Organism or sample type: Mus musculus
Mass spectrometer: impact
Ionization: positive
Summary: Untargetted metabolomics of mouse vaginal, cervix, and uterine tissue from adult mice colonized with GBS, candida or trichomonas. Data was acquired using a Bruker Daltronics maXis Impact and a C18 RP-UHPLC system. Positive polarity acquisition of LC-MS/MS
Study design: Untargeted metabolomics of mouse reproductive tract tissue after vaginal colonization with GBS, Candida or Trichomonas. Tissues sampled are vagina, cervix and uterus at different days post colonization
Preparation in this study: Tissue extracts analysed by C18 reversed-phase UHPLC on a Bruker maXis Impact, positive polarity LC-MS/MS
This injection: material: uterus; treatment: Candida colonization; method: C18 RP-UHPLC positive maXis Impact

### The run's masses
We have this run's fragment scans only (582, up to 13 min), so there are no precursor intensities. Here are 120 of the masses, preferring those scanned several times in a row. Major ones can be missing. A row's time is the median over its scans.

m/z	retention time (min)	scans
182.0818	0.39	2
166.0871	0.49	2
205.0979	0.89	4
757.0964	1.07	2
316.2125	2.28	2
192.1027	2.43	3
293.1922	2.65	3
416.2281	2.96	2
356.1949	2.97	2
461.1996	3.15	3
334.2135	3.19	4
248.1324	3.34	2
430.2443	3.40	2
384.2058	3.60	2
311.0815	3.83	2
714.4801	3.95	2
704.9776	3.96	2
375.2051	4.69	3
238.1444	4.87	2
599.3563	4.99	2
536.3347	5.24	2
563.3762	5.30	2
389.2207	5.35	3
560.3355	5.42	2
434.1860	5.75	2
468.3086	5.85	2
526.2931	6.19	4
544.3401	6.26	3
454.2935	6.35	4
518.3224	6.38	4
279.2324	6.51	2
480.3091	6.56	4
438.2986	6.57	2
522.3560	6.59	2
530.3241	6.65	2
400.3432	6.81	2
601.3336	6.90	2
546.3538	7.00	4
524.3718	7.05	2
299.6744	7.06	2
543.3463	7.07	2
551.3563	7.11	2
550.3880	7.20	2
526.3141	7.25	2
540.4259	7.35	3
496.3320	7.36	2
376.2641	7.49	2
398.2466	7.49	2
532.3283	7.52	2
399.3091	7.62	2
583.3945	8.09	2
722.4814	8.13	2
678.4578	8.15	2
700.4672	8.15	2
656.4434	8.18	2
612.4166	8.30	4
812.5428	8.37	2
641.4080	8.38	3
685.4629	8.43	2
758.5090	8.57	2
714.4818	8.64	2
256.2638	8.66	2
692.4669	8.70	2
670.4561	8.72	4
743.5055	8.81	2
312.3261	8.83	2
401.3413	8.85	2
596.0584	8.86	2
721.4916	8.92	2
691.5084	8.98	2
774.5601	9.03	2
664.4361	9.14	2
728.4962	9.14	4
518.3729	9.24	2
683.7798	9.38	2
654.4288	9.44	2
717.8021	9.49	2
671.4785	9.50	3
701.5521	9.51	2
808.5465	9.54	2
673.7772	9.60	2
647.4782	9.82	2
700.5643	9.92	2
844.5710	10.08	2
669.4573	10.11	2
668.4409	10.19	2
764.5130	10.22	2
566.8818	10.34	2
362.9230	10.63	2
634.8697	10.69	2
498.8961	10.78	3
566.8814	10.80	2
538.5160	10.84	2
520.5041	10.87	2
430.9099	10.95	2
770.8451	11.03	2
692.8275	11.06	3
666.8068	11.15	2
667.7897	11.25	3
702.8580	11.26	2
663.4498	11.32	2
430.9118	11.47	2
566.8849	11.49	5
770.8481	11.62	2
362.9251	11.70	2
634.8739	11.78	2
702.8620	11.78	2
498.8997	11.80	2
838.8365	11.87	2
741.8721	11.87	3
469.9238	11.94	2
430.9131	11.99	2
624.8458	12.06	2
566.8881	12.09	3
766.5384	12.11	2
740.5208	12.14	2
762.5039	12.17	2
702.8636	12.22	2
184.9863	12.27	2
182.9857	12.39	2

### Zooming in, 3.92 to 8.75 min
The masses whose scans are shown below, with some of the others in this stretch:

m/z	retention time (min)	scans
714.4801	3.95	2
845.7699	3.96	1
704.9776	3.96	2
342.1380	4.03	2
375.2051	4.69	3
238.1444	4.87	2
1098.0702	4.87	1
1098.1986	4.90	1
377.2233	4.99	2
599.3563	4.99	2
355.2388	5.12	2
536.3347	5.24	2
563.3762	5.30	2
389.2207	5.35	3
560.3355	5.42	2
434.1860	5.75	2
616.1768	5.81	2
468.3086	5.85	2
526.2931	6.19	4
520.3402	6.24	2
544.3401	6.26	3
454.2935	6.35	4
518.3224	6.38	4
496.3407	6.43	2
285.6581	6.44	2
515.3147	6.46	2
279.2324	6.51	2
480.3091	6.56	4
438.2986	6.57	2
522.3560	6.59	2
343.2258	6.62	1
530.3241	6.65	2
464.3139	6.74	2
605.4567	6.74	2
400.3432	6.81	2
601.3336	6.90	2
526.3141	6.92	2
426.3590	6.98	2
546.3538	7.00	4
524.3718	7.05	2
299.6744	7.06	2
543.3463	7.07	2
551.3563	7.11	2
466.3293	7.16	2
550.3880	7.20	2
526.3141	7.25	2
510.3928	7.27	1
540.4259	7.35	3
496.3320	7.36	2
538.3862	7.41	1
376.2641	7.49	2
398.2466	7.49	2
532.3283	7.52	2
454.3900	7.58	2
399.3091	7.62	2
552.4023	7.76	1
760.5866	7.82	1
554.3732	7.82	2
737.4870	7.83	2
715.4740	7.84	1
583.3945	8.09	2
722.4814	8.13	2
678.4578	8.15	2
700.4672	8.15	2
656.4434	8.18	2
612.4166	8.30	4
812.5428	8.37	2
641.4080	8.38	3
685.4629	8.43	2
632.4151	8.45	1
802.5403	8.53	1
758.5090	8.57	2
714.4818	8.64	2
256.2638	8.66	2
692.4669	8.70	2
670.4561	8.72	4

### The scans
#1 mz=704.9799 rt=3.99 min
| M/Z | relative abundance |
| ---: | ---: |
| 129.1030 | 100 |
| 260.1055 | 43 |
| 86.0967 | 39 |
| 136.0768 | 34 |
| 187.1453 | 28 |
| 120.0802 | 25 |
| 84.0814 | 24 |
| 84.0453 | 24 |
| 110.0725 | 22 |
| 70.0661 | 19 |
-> By mass alone: 136.0768 C8H10NO+, 129.1030 C6H13N2O+, 86.0967 C5H12N+, 84.0814 C5H10N+, 84.0453 C4H6NO+, 70.0661 C4H8N+. Possible markers: 136.0768 (tyrosine immonium), 86.0967 (leucine or isoleucine immonium), 84.0814 (lysine or pipecolate immonium). Formula: undetermined. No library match.

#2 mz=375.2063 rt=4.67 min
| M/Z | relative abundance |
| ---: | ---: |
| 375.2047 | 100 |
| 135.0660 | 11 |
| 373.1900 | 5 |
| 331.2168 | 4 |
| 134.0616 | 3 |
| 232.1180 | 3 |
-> Precursor loses CO2 to 331.2168. Formula candidates: C16H31N4O4S+ 0.12. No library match.

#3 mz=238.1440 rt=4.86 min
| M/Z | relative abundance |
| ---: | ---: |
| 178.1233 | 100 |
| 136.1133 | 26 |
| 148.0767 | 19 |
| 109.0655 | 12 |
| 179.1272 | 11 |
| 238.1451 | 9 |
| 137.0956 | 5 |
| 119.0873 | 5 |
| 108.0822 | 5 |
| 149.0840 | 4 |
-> Ion C13H20NO3+, likely [M+H]+ of C13H19NO3; structure open.
Annotated peaks: 108.0822 C7H10N+ (loss of C6H10O3) | 109.0655 C7H9O+ (loss of C6H11NO2) | 136.1133 C9H14N+ (loss of C4H6O3) | 148.0767 C9H10NO+ (loss of C4H10O2) | 178.1233 C11H16NO+ (loss of C2H4O2) | 238.1451 precursor

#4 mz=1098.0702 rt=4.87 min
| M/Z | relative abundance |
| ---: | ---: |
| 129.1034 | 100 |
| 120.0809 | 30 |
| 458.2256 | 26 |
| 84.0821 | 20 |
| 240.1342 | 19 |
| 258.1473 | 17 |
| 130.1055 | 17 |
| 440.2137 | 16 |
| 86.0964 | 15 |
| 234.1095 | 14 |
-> By mass alone: 129.1034 C6H13N2O+, 120.0809 C8H10N+, 86.0964 C5H12N+. Possible markers: 120.0809 (phenylalanine immonium). Formula: undetermined. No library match.

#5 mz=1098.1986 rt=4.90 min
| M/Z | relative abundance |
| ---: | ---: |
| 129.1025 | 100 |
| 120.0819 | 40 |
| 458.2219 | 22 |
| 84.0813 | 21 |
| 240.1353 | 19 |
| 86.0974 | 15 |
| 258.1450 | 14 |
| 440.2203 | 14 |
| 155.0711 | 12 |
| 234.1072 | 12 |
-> By mass alone: 155.0711 C8H11O3+, 120.0819 C8H10N+, 86.0974 C5H12N+, 84.0813 C5H10N+. Possible markers: 120.0819 (phenylalanine immonium), 86.0974 (leucine or isoleucine immonium), 84.0813 (lysine or pipecolate immonium). Formula: undetermined. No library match.

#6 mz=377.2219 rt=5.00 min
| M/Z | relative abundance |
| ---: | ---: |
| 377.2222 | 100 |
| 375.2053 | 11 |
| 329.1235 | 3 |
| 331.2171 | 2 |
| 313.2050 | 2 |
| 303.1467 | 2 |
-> Ion formula probably C24H29N2O2+. A better scan would help confirm this.

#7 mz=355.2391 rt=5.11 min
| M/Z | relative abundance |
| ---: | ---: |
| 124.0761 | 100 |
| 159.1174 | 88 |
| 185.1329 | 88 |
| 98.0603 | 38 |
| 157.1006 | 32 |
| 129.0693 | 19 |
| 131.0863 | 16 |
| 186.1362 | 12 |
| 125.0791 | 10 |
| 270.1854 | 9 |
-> Ion formula probably C22H31N2O2+.
Annotated peaks: 98.0603 C5H8NO+ | 124.0761 C7H10NO+ | 131.0863 C10H11+ | 159.1174 C12H15+ (loss of C10H16N2O2) | 185.1329 C14H17+ (loss of C8H14N2O2) | 270.1854 C18H24NO+ (loss of C4H7NO)

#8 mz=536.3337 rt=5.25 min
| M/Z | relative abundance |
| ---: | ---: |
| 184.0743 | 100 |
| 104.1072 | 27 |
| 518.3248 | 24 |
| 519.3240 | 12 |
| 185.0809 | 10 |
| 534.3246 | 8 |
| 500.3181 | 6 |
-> Ion C26H51NO8P+, likely [M+H]+ of C26H50NO8P; structure open. Likely class: Glycerophospholipids.
Annotated peaks: 104.1072 C5H14NO+ | 184.0743 C5H15NO4P+ | 185.0809 C9H13O4+ | 500.3181 C26H47NO6P+ (loss of 2 H2O) | 518.3248 C26H49NO7P+ (loss of H2O)

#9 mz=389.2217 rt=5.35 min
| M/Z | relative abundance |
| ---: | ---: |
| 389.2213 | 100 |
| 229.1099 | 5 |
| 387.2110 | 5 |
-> Ion formula probably C23H30N2NaO2+. A better scan would help confirm this.
Annotated peaks: 229.1099 C14H15NO2+• | 389.2213 precursor

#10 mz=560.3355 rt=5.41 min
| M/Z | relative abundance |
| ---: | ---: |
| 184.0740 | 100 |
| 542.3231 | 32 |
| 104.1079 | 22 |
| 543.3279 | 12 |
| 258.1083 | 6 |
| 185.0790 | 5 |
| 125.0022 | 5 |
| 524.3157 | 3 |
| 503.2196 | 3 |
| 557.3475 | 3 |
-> Probably LPC 20:4;O, C28H50NO8P, as [M+H]+.
Annotated peaks: 104.1079 C5H14NO+ | 184.0740 C5H15NO4P+

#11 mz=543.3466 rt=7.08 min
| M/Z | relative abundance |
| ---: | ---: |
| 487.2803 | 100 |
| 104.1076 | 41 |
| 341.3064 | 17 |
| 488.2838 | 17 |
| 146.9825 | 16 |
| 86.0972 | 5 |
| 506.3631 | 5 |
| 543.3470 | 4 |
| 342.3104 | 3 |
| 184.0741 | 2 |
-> By mass alone: 104.1076 C5H14NO+, 86.0972 C5H12N+. Possible markers: 104.1076 (choline). Formula: undetermined. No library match.

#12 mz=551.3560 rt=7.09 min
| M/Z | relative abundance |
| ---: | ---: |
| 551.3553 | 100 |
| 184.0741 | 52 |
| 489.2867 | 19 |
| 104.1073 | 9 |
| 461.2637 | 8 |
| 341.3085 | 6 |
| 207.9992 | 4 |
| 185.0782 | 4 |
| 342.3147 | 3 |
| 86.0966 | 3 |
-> By mass alone: 104.1073 C5H14NO+, 86.0966 C5H12N+. Possible markers: 104.1073 (choline). Formula: undetermined. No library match.

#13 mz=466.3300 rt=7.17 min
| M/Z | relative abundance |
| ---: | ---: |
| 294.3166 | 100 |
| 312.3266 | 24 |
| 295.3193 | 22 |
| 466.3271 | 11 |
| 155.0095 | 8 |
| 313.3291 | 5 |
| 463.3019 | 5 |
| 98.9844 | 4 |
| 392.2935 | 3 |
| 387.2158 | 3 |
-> Probably LPE O-18:1, C23H48NO6P, as [M+H]+. A better scan would help confirm this.
Annotated peaks: 294.3166 C20H40N+ (loss of C3H9O6P) | 312.3266 C20H42NO+ (loss of C3H7O5P) | 466.3271 precursor

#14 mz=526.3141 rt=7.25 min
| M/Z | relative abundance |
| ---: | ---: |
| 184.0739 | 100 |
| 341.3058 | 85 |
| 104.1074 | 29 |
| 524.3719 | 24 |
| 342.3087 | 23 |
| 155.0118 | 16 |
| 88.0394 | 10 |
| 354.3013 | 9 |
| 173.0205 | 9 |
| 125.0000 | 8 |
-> A weak lead: LPS 18:0, C24H48NO9P, [M+H]+.
Annotated peaks: 88.0394 C3H6NO2+ | 104.1074 C5H14NO+ | 125.0000 C2H6O4P+ | 155.0118 C3H8O5P+ | 184.0739 C5H15NO4P+ | 341.3058 C21H41O3+ (loss of C3H8NO6P) | 354.3013 C21H40NO3+ (loss of C3H9O6P)

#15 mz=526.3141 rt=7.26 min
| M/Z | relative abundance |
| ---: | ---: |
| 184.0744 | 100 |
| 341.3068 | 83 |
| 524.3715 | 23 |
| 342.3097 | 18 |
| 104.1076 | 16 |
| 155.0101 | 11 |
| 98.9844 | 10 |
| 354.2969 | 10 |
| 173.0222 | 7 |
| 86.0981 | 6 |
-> A weak lead: LPS 18:0, C24H48NO9P, [M+H]+.
Annotated peaks: 98.9844 H4O4P+ | 104.1076 C5H14NO+ | 173.0222 C3H10O6P+ | 184.0744 C5H15NO4P+ | 341.3068 C21H41O3+ (loss of C3H8NO6P)

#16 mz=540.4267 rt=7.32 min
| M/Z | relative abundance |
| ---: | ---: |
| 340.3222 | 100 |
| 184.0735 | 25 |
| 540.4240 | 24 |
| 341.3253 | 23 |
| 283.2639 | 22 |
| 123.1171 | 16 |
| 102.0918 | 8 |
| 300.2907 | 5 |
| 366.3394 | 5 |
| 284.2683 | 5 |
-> Ion C31H58NO6+, likely [M+H]+ of C31H57NO6; structure open. Likely class: Fatty Acyls. A better scan would help confirm this.
Annotated peaks: 102.0918 C5H12NO+ | 123.1171 C9H15+ | 283.2639 C18H35O2+ | 300.2907 C18H38NO2+ | 340.3222 C21H42NO2+ | 366.3394 C23H44NO2+ (loss of C8H14O4) | 540.4240 precursor
Structure candidates for C31H57NO6 [M+H]+, most likely first: CCCCCCCCCCCCCCCC(=O)OCCN1C(C)(C)CC(OC(=O)CCC(=O)O)CC1(C)C (in silico) (0.18) | other (0.82)

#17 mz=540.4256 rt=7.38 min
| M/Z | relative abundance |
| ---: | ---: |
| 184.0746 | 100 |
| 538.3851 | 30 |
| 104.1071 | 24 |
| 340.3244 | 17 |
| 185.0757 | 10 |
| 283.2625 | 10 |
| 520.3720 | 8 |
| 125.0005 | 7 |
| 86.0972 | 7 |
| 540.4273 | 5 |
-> By mass alone: 104.1071 C5H14NO+, 86.0972 C5H12N+. Possible markers: 104.1071 (choline). Formula: undetermined. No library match.

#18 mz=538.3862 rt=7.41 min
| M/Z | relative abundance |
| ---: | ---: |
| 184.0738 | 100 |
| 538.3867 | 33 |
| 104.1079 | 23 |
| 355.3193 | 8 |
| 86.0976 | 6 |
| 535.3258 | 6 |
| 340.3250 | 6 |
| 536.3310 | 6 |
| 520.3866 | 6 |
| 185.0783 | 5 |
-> Fragments are those of a lysophosphatidylcholine. Mass fits LPC 19:0, C27H56NO7P, as [M+H]+. The spectrum gives chain length, not branching or attachment site.
Annotated peaks: 86.0976 C5H12N+ | 104.1079 C5H14NO+ | 184.0738 C5H15NO4P+ | 538.3867 precursor

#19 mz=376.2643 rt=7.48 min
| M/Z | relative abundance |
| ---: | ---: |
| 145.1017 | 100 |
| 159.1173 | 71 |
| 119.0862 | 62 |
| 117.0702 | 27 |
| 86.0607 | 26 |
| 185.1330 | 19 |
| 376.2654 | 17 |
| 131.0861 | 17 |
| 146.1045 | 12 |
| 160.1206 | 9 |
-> Ion C26H34NO+, likely [M+H]+ of C26H33NO; structure open.
Annotated peaks: 86.0607 C4H8NO+ | 117.0702 C9H9+ | 119.0862 C9H11+ | 131.0861 C10H11+ | 145.1017 C11H13+ | 159.1173 C12H15+ | 185.1330 C14H17+ (loss of C12H17NO) | 376.2654 precursor

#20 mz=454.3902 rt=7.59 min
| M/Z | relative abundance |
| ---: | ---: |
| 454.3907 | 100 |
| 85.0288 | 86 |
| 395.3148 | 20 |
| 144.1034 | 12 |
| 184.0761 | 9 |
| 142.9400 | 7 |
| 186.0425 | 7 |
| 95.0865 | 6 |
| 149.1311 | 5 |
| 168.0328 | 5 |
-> Level 3: CAR 20:1 | C27H51NO4 | [M+H]+.
Annotated peaks: 85.0288 C4H5O2+ | 95.0865 C7H11+ | 144.1034 C7H14NO2+ | 454.3907 precursor

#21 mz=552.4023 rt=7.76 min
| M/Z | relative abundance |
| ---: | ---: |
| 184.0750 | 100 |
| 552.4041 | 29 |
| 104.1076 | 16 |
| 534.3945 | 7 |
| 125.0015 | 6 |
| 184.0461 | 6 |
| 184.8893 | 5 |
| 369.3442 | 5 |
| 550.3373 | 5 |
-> Fragments are those of a lysophosphatidylcholine. Mass fits LPC 20:0, C28H58NO7P, as [M+H]+.
Annotated peaks: 104.1076 C5H14NO+ | 184.0750 C5H15NO4P+ | 534.3945 C28H57NO6P+ (loss of H2O) | 552.4041 precursor

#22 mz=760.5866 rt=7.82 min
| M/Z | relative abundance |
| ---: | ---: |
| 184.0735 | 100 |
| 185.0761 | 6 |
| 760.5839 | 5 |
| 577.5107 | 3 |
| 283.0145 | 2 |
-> Level 3: PC 34:1 | C42H82NO8P | [M+H]+.
Annotated peaks: 184.0735 C5H15NO4P+ | 760.5839 precursor

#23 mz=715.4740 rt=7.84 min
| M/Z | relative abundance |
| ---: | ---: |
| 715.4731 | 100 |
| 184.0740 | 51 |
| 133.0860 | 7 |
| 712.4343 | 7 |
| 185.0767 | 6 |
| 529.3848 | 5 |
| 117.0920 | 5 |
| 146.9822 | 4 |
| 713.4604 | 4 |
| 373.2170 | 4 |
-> By mass alone: 117.0920 C6H13O2+. Formula: undetermined. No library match.

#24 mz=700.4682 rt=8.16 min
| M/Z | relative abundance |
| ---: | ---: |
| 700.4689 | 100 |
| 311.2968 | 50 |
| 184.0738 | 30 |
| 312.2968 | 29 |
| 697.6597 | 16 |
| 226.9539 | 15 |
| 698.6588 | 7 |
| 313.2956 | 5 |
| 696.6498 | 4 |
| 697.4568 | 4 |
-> Ion formula probably C36H72KNO7P+. Another ion of the same compound would help confirm this.
Annotated peaks: 311.2968 C20H39O2+ | 700.4689 precursor

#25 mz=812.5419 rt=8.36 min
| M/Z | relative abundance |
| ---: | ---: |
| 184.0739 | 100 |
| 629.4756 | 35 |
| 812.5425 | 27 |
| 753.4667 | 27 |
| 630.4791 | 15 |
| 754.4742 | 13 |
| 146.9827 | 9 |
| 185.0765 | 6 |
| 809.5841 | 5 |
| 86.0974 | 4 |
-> Ion formula probably C42H80NNaO10P+. Likely class: Glycerophospholipids.
Annotated peaks: 86.0974 C5H12N+ | 146.9827 C2H5NaO4P+ | 753.4667 C39H71NaO10P+ (loss of C3H9N) | 812.5425 precursor

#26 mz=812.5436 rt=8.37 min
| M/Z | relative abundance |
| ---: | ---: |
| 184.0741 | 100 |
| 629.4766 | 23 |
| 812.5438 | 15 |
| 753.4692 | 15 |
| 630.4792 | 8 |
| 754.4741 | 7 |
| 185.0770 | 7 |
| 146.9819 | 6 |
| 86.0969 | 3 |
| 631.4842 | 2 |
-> Ion formula probably C42H80NNaO10P+. Likely class: Glycerophospholipids.
Annotated peaks: 146.9819 C2H5NaO4P+ | 753.4692 C39H71NaO10P+ (loss of C3H9N) | 812.5438 precursor

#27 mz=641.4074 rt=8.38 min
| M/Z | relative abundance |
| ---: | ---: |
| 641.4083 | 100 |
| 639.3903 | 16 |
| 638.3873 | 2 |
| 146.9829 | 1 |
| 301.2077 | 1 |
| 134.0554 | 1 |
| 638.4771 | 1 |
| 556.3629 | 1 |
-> Ion formula probably C36H58NaO8+. A better scan would help confirm this.

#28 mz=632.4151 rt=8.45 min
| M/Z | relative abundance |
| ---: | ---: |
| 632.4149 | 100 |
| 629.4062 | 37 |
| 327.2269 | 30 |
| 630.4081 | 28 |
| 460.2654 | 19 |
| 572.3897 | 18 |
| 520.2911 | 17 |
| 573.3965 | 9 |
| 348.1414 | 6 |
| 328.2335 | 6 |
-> Ion formula probably C34H59NNaO8+. A better scan would help confirm this.

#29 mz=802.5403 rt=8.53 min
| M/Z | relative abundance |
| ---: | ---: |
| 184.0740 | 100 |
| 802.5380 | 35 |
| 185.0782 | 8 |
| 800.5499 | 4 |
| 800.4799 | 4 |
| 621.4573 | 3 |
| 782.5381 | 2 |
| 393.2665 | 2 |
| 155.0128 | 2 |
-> Ion formula probably C44H78NNaO8P+. Likely class: Glycerophospholipids.

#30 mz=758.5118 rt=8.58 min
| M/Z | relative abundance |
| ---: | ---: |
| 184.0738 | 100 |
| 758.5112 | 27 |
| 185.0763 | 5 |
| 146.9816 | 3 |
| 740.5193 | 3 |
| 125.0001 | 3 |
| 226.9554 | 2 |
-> Probably PC 36:7, C44H74NO8P, as [M+H-H2O]+. A better scan would help confirm this.
Annotated peaks: 184.0738 C5H15NO4P+ | 758.5112 precursor

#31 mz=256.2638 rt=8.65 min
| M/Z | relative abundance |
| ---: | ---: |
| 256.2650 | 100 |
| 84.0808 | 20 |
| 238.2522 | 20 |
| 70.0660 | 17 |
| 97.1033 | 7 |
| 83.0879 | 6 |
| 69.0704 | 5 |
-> Ion C16H34NO+, likely [M+H]+ of C16H33NO; structure open.
Annotated peaks: 69.0704 C5H9+ (loss of C11H25NO) | 70.0660 C4H8N+ (loss of C12H26O) | 84.0808 C5H10N+ (loss of C11H24O) | 256.2650 precursor

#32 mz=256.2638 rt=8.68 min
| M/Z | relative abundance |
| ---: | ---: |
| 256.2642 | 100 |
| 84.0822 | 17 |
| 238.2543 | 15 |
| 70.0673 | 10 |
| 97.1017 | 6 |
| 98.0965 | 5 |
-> Ion C16H34NO+, likely [M+H]+ of C16H33NO; structure open.

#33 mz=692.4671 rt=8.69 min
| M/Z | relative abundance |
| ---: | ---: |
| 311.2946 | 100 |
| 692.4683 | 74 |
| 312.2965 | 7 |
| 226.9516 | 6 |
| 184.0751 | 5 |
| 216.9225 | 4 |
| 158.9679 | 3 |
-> Ion formula probably C39H67NO7P+. Likely class: Glycerophospholipids. A better scan would help confirm this.
Annotated peaks: 184.0751 C5H15NO4P+ | 311.2946 C20H39O2+ | 692.4683 precursor

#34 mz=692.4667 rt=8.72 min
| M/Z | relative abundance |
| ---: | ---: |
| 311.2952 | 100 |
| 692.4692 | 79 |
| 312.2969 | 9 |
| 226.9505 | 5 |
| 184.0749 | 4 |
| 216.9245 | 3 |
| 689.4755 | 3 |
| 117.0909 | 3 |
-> Ion formula probably C39H67NO7P+. Likely class: Glycerophospholipids. A better scan would help confirm this.
Annotated peaks: 184.0749 C5H15NO4P+ | 311.2952 C20H39O2+ | 692.4692 precursor

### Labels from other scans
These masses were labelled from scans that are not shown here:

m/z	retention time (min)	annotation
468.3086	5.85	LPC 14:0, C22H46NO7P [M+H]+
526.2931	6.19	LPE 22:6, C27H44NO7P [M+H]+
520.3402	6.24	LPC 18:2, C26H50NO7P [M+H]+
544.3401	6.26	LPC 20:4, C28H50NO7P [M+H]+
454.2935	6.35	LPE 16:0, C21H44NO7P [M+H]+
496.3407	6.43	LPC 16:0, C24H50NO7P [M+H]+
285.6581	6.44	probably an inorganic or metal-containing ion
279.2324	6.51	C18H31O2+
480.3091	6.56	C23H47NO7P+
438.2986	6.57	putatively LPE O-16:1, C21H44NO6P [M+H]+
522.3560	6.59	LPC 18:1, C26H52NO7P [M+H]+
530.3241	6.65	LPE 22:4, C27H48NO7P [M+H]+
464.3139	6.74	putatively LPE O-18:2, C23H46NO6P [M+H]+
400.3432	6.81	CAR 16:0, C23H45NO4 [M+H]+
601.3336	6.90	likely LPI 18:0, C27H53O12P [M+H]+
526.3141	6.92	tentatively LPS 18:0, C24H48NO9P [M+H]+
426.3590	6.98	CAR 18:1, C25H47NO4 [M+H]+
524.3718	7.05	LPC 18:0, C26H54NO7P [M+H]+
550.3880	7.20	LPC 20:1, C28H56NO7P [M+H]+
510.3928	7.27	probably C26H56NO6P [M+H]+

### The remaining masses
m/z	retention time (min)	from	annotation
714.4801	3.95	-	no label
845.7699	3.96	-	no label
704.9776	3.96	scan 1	no label
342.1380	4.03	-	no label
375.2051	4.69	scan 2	no label
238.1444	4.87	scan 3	probably C13H19NO3 [M+H]+
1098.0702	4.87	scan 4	no label
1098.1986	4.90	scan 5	no label
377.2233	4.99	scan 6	tentatively C24H29N2O2+
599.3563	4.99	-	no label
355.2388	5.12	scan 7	tentatively C22H31N2O2+
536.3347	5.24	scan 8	probably C26H50NO8P [M+H]+
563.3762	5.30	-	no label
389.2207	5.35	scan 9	tentatively C23H30N2NaO2+
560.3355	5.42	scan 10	likely LPC 20:4;O, C28H50NO8P [M+H]+
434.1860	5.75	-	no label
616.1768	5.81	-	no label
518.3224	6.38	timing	probably [M+Na]+ of the molecule that gives 496.3407 (LPC 16:0)
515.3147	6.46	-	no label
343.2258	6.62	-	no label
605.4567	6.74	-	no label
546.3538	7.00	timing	probably [M+Na]+ of the molecule that gives 524.3718 (LPC 18:0)
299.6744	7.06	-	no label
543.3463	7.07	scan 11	no label
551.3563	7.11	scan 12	no label
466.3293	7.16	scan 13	likely LPE O-18:1, C23H48NO6P [M+H]+
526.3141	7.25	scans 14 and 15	tentatively LPS 18:0, C24H48NO9P [M+H]+
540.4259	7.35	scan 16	probably C31H57NO6 [M+H]+
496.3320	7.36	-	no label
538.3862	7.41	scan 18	LPC 19:0, C27H56NO7P [M+H]+
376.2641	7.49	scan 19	probably C26H33NO [M+H]+
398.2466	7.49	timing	probably [M+Na]+ of the molecule that gives 376.2641 (C26H33NO)
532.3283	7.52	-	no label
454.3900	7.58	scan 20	CAR 20:1, C27H51NO4 [M+H]+
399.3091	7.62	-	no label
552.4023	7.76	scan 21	LPC 20:0, C28H58NO7P [M+H]+
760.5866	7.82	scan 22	PC 34:1, C42H82NO8P [M+H]+
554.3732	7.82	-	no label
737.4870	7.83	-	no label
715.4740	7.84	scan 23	no label
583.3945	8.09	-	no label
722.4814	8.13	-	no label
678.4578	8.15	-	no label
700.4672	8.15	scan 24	tentatively C36H72KNO7P+
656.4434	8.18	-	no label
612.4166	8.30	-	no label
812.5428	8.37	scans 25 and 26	tentatively C42H80NNaO10P+
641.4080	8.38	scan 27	tentatively C36H58NaO8+
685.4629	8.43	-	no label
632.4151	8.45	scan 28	tentatively C34H59NNaO8+
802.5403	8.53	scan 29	tentatively C44H78NNaO8P+
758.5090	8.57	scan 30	likely PC 36:7, C44H74NO8P [M+H-H2O]+
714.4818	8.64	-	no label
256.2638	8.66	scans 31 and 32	probably C16H33NO [M+H]+
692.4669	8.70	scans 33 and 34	tentatively C39H67NO7P+
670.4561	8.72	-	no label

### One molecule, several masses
- At 6.43 min, 2 masses probably come from one molecule, LPC 16:0 (C24H50NO7P): 496.3407 [M+H]+ and 518.3224 [M+Na]+.
- At 7.05 min, 2 masses probably come from one molecule, LPC 18:0 (C26H54NO7P): 524.3718 [M+H]+ and 546.3538 [M+Na]+.
- At 7.49 min, 2 masses probably come from one molecule, C26H33NO: 376.2641 [M+H]+ and 398.2466 [M+Na]+.